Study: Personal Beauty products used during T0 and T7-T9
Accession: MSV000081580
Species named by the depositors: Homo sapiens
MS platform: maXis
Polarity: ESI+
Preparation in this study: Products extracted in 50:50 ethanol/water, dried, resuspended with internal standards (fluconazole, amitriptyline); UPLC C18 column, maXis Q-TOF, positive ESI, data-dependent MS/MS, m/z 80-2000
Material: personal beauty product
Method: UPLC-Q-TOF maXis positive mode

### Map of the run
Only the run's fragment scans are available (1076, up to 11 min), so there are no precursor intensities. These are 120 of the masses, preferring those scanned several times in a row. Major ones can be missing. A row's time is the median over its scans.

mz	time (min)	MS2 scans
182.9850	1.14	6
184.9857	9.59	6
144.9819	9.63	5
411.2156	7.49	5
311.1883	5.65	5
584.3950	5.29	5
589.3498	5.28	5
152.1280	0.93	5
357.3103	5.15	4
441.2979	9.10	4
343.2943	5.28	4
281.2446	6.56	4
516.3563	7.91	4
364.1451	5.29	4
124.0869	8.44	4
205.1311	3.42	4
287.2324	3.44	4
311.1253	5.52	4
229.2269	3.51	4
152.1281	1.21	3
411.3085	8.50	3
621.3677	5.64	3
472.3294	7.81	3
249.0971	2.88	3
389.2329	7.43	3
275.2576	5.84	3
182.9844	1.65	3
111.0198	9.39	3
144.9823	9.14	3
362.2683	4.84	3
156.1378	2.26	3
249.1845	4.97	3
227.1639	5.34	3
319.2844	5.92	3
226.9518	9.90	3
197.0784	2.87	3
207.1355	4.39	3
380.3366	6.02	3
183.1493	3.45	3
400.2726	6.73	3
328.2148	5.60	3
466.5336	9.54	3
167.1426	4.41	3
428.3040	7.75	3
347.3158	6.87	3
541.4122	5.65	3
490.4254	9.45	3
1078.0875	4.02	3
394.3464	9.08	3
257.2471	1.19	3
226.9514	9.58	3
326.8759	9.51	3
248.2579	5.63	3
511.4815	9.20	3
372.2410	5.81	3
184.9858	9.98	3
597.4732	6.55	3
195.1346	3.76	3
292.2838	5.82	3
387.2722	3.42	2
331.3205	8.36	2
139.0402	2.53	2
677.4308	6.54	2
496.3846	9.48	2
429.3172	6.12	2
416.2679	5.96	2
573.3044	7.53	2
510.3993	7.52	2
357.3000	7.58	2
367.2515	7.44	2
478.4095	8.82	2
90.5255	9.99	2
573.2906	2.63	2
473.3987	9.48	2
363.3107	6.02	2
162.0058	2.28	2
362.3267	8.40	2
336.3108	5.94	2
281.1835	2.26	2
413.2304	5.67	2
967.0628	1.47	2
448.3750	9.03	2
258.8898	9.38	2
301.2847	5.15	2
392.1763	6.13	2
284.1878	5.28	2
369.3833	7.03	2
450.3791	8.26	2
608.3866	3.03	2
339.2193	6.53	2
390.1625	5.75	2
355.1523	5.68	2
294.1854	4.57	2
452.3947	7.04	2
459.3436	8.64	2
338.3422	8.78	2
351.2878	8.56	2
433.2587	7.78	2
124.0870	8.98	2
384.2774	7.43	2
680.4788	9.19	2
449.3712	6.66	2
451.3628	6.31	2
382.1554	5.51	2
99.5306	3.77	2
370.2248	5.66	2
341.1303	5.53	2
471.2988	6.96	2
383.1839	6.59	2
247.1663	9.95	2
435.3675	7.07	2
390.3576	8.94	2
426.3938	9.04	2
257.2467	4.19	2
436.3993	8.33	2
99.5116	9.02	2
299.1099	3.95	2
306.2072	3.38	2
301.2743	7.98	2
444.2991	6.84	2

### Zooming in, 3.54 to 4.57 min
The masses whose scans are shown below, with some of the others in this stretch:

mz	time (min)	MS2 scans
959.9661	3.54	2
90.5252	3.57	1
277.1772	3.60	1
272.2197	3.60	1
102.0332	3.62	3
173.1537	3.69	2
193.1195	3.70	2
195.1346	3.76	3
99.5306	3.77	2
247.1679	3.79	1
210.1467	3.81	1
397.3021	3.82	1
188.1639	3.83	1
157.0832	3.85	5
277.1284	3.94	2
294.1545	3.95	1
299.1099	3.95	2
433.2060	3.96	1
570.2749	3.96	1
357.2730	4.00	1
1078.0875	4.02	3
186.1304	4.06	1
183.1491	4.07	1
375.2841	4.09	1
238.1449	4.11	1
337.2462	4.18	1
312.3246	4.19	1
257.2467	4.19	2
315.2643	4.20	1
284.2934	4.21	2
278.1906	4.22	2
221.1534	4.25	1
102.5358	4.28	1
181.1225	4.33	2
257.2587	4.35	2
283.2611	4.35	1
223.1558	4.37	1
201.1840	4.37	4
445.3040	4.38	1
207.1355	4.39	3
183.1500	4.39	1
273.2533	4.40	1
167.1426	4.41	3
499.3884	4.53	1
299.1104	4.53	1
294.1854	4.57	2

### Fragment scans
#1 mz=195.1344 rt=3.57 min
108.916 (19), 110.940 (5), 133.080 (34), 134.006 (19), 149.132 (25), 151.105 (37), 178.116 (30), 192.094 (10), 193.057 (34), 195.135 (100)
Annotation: Best ion formula, uncertain: C10H20NaO2+. Another ion of the same compound would help confirm this.

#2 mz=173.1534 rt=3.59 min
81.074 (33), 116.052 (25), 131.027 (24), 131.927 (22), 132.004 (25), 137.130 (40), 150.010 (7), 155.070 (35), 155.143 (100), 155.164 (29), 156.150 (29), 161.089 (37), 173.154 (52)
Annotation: Best ion formula, uncertain: C10H21O2+.

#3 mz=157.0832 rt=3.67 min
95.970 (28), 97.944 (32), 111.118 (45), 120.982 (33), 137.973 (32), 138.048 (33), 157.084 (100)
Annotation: Best ion formula, uncertain: C6H14NaO3+. Another ion of the same compound would help confirm this. Much of the strong signal is not assigned to this ion.

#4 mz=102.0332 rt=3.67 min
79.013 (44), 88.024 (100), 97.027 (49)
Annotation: Best ion formula, uncertain: C7H4N+. Another ion of the same compound would help confirm this. Much of the strong signal is not assigned to this ion.

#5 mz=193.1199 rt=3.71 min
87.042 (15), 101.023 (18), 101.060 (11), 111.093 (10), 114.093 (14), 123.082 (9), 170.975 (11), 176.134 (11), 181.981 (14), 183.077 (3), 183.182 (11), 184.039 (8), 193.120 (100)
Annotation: Best ion formula, uncertain: C10H18NaO2+. Another ion of the same compound would help confirm this.

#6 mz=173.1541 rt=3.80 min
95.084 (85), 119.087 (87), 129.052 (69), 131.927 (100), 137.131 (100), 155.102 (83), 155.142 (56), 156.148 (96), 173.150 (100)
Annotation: C10H21O2+; most likely C10H20O2 as [M+H]+. No structure assigned.

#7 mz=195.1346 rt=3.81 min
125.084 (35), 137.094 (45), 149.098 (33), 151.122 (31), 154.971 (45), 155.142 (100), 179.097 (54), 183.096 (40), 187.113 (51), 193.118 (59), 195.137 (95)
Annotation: Appears at about the same time as scan 6, and together they fit one molecule, C10H20O2, as [M+H]+ there and [M+Na]+ here. The ion is then C10H20NaO2+.

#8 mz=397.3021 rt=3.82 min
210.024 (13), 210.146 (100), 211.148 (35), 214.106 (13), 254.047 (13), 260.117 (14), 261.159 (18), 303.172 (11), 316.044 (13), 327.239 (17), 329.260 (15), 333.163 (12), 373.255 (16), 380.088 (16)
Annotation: Best ion formula, uncertain: C20H42N2NaO4+. Another ion of the same compound would help confirm this. Estimated probability 0.53.
Annotated peaks:
210.146 C10H21NNaO2+

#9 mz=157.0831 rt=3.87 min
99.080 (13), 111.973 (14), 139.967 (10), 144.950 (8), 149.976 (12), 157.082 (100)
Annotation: Best ion formula, uncertain: C6H14NaO3+. Another ion of the same compound would help confirm this.

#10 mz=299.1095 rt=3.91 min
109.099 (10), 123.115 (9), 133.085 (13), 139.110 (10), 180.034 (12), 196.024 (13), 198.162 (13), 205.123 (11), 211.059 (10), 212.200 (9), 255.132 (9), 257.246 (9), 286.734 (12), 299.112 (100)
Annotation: Composition C12H20NaO7+; not identified further. This scan alone may not settle the call.

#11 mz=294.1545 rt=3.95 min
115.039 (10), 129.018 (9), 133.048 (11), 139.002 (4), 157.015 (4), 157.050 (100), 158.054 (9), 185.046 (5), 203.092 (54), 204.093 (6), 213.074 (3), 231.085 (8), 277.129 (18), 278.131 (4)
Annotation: Composition C12H24NO7+; not identified further. Estimated probability 1.00.
Annotated peaks:
115.039 C5H7O3+
129.018 C5H5O4+
157.050 C7H9O4+
203.092 C9H15O5+ loss of C3H9NO2
231.085 C10H15O6+
277.129 C12H21O7+ loss of NH3

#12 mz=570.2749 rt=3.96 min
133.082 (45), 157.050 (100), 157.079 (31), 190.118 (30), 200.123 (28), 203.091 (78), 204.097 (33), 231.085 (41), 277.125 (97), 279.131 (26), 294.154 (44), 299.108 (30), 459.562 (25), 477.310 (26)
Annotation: [2M+NH4]+ of C12H20O7; best candidate, uncertain: Triethyl citrate, CCOC(=O)CC(O)(CC(=O)OCC)C(=O)OCC. Another ion of the same compound would help confirm this. Estimated probability 0.51.
Annotated peaks:
157.050 C7H9O4+
203.091 C9H15O5+
231.085 C10H15O6+
277.125 C19H17O2+
294.154 C12H24NO7+
299.108 C21H15O2+

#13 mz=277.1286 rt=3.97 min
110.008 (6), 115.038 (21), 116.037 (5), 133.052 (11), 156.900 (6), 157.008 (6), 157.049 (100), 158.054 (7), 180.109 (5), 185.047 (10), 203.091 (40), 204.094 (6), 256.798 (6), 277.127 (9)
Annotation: Appears at about the same time as scan 12, and the two masses fit one molecule, C12H20O7, as [2M+NH4]+ there and [M+H]+ here. [M+H]+ of C12H20O7; best candidate, uncertain: Triethyl citrate, CCOC(=O)CC(O)(CC(=O)OCC)C(=O)OCC. This scan alone may not settle the call. Estimated probability 0.58.
Annotated peaks:
115.038 C5H7O3+
157.049 C7H9O4+
203.091 C9H15O5+ loss of C3H6O2
277.127 precursor
Chance of each structure for C12H20O7 [M+H]+:
0.58 Triethyl citrate, CCOC(=O)CC(O)(CC(=O)OCC)C(=O)OCC
0.42 something else

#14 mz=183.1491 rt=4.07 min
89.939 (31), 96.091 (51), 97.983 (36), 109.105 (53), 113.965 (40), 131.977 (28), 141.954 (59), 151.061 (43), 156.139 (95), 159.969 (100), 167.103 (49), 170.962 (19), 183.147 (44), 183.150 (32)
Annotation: Composition C10H19N2O+; not identified further. This scan alone may not settle the call. Much of the strong signal is not assigned to this ion.

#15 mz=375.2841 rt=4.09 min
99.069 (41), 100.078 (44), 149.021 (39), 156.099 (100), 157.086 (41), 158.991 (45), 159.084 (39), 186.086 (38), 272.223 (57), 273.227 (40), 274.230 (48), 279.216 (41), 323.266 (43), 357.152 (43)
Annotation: No confident formula. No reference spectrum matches.

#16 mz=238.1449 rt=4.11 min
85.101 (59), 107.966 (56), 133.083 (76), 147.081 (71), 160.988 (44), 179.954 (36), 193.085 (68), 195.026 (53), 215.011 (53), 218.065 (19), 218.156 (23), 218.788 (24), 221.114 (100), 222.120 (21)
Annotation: Losses from the precursor: C3H9NO2 to 147.081. Fragments with one fitting formula: 85.101 C6H13+. No confident formula. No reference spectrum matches.

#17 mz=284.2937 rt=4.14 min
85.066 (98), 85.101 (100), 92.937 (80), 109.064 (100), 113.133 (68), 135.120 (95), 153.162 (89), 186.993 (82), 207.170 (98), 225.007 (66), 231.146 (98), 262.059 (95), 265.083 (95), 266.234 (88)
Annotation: Best ion formula, uncertain: C18H38NO+. Much of the strong signal is not assigned to this ion.

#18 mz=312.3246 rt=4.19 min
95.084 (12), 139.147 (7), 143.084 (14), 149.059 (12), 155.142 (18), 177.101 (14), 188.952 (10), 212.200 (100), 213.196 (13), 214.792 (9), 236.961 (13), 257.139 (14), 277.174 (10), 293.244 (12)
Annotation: Fragments with one fitting formula: 139.147 C10H19+. Tentative formulas, best first: C20H42NO+, score 0.43. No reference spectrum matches.

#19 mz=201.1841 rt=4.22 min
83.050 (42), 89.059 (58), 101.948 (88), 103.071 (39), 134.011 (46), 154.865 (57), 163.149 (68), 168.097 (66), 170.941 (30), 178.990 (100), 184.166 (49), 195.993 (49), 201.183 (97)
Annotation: Best ion formula, uncertain: C12H25O2+. This scan alone may not settle the call.

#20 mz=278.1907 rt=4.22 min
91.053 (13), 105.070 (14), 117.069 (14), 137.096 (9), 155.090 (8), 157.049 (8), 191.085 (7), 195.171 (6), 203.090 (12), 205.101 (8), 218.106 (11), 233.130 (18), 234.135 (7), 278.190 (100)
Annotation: Composition C20H24N+; not identified further.

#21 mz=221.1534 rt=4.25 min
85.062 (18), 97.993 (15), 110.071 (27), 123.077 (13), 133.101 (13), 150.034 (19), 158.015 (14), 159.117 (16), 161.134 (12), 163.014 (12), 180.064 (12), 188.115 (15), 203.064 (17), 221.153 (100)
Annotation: Best ion formula, uncertain: C14H21O2+. The call may need more than this one scan. Much of the strong signal is not assigned to this ion.

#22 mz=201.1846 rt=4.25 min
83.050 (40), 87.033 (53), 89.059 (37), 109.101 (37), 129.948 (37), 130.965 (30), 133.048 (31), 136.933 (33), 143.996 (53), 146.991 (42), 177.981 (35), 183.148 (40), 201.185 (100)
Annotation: Best ion formula, uncertain: C12H25O2+. This scan alone may not settle the call. Much of the strong signal is not assigned to this ion.

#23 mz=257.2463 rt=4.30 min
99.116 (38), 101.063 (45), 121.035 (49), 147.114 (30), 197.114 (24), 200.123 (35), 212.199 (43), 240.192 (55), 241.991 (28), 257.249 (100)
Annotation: Best ion formula, uncertain: C16H33O2+. This scan alone may not settle the call.

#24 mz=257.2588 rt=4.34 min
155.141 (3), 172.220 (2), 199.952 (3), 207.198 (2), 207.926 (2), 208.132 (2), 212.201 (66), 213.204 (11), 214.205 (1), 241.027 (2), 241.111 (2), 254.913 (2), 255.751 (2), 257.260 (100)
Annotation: C15H33N2O+; most likely C15H32N2O as [M+H]+. No structure assigned. This scan alone may not settle the call. Estimated probability 0.89.
Annotated peaks:
212.201 C13H26NO+ loss of C2H7N
257.260 precursor
Chance of each structure for C15H32N2O [M+H]+:
0.20 N-[3-(dimethylamino)propyl]decanamide, CCCCCCCCCC(=O)NCCCN(C)C
0.06 N-[2-(dimethylamino)ethyl]undecanamide, CCCCCCCCCCC(=O)NCCN(C)C
0.74 something else

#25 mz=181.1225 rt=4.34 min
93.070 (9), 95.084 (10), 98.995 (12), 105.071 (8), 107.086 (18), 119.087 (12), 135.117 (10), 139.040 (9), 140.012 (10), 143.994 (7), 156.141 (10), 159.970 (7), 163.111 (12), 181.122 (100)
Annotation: C11H17O2+; most likely C11H16O2 as [M+H]+. No structure assigned.

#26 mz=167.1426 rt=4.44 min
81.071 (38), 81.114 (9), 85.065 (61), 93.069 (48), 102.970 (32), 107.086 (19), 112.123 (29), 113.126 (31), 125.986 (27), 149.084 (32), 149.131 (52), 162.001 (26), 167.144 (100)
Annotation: Composition C11H19O+; not identified further. Estimated probability 0.93.
Annotated peaks:
81.071 C6H9+ loss of C5H10O
85.065 C5H9O+ loss of C6H10
93.069 C7H9+ loss of C4H10O
107.086 C8H11+ loss of C3H8O
149.131 C11H17+ loss of H2O
167.144 precursor
Chance of each structure for C11H18O [M+H]+:
0.04 8-methyl-1,2,3,4,5,6,7,8-octahydronaphthalen-1-ol, CC1CCCC2=C1C(O)CCC2
0.04 Nopol, CC1(C)C2CC=C(CCO)C1C2
0.04 3-methyl-1,2,3,4,6,7,8,8a-octahydronaphthalen-1-ol, CC1CC2=CCCCC2C(O)C1
0.88 something else

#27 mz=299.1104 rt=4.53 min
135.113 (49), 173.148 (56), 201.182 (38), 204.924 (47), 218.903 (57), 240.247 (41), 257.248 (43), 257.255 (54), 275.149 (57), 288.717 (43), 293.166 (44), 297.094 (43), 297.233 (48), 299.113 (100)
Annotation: Best ion formula, uncertain: C12H20NaO7+. Another ion of the same compound would help confirm this. Much of the strong signal is not assigned to this ion.

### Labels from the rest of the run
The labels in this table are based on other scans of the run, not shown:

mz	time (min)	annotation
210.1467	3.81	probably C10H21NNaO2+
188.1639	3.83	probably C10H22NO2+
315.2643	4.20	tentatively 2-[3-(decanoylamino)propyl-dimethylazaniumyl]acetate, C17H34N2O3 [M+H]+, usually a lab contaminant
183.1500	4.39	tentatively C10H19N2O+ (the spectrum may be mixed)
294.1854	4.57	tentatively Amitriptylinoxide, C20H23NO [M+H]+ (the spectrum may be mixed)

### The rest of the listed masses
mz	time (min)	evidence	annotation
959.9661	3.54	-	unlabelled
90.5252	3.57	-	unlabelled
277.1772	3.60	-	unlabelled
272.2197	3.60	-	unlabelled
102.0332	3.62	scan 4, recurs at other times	tentatively C7H4N+ (the spectrum may be mixed) (perhaps background, or a peak's tail)
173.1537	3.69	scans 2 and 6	probably C10H20O2 [M+H]+
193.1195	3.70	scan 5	tentatively C10H18NaO2+
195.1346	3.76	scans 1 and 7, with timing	probably [M+Na]+ of the molecule that gives 173.1537 (C10H20O2)
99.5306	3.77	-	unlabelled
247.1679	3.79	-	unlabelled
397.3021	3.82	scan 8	tentatively C20H42N2NaO4+
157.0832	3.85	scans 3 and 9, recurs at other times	tentatively C6H14NaO3+ (the spectrum may be mixed) (perhaps background, or a peak's tail)
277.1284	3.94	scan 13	tentatively Triethyl citrate, C12H20O7 [M+H]+, usually a lab contaminant
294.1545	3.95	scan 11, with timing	probably [M+NH4]+ of the molecule that gives 277.1284 (tentatively Triethyl citrate), usually a lab contaminant
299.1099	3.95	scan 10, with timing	probably [M+Na]+ of the molecule that gives 277.1284 (tentatively Triethyl citrate), usually a lab contaminant
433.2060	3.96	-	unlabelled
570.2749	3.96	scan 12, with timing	probably [2M+NH4]+ of the molecule that gives 277.1284 (tentatively Triethyl citrate), usually a lab contaminant
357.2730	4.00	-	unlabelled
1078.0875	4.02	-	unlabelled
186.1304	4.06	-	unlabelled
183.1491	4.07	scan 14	probably C10H19N2O+ (the spectrum may be mixed)
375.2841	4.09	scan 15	unlabelled
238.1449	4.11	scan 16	unlabelled
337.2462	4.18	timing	probably [M+Na]+ of the molecule that gives 315.2643 (C17H34N2O3), usually a lab contaminant
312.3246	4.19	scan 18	unlabelled
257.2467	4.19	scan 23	tentatively C16H33O2+
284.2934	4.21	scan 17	tentatively C18H38NO+ (the spectrum may be mixed)
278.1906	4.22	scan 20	probably C20H24N+
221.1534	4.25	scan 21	tentatively C14H21O2+ (the spectrum may be mixed)
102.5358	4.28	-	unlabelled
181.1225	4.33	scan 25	probably C11H16O2 [M+H]+
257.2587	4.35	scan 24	probably C15H32N2O [M+H]+
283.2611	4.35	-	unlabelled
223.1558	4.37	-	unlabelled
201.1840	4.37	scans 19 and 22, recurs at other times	tentatively C12H25O2+ (perhaps background, or a peak's tail)
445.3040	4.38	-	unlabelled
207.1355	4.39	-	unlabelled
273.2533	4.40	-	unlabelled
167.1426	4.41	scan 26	C11H19O+
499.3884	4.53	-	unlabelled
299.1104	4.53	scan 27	tentatively C12H20NaO7+ (the spectrum may be mixed)

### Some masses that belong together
- At 3.69 min, 2 masses probably come from one molecule, C10H20O2: 173.1537 [M+H]+ and 195.1346 [M+Na]+.
- At 3.94 min, 4 masses probably come from one molecule, tentatively Triethyl citrate (C12H20O7), usually a lab contaminant: 277.1284 [M+H]+, 299.1099 [M+Na]+, 294.1545 [M+NH4]+ and 570.2749 [2M+NH4]+.
- At 4.20 min, 2 masses probably come from one molecule, tentatively 2-[3-(decanoylamino)propyl-dimethylazaniumyl]acetate (C17H34N2O3), usually a lab contaminant: 315.2643 [M+H]+ and 337.2462 [M+Na]+.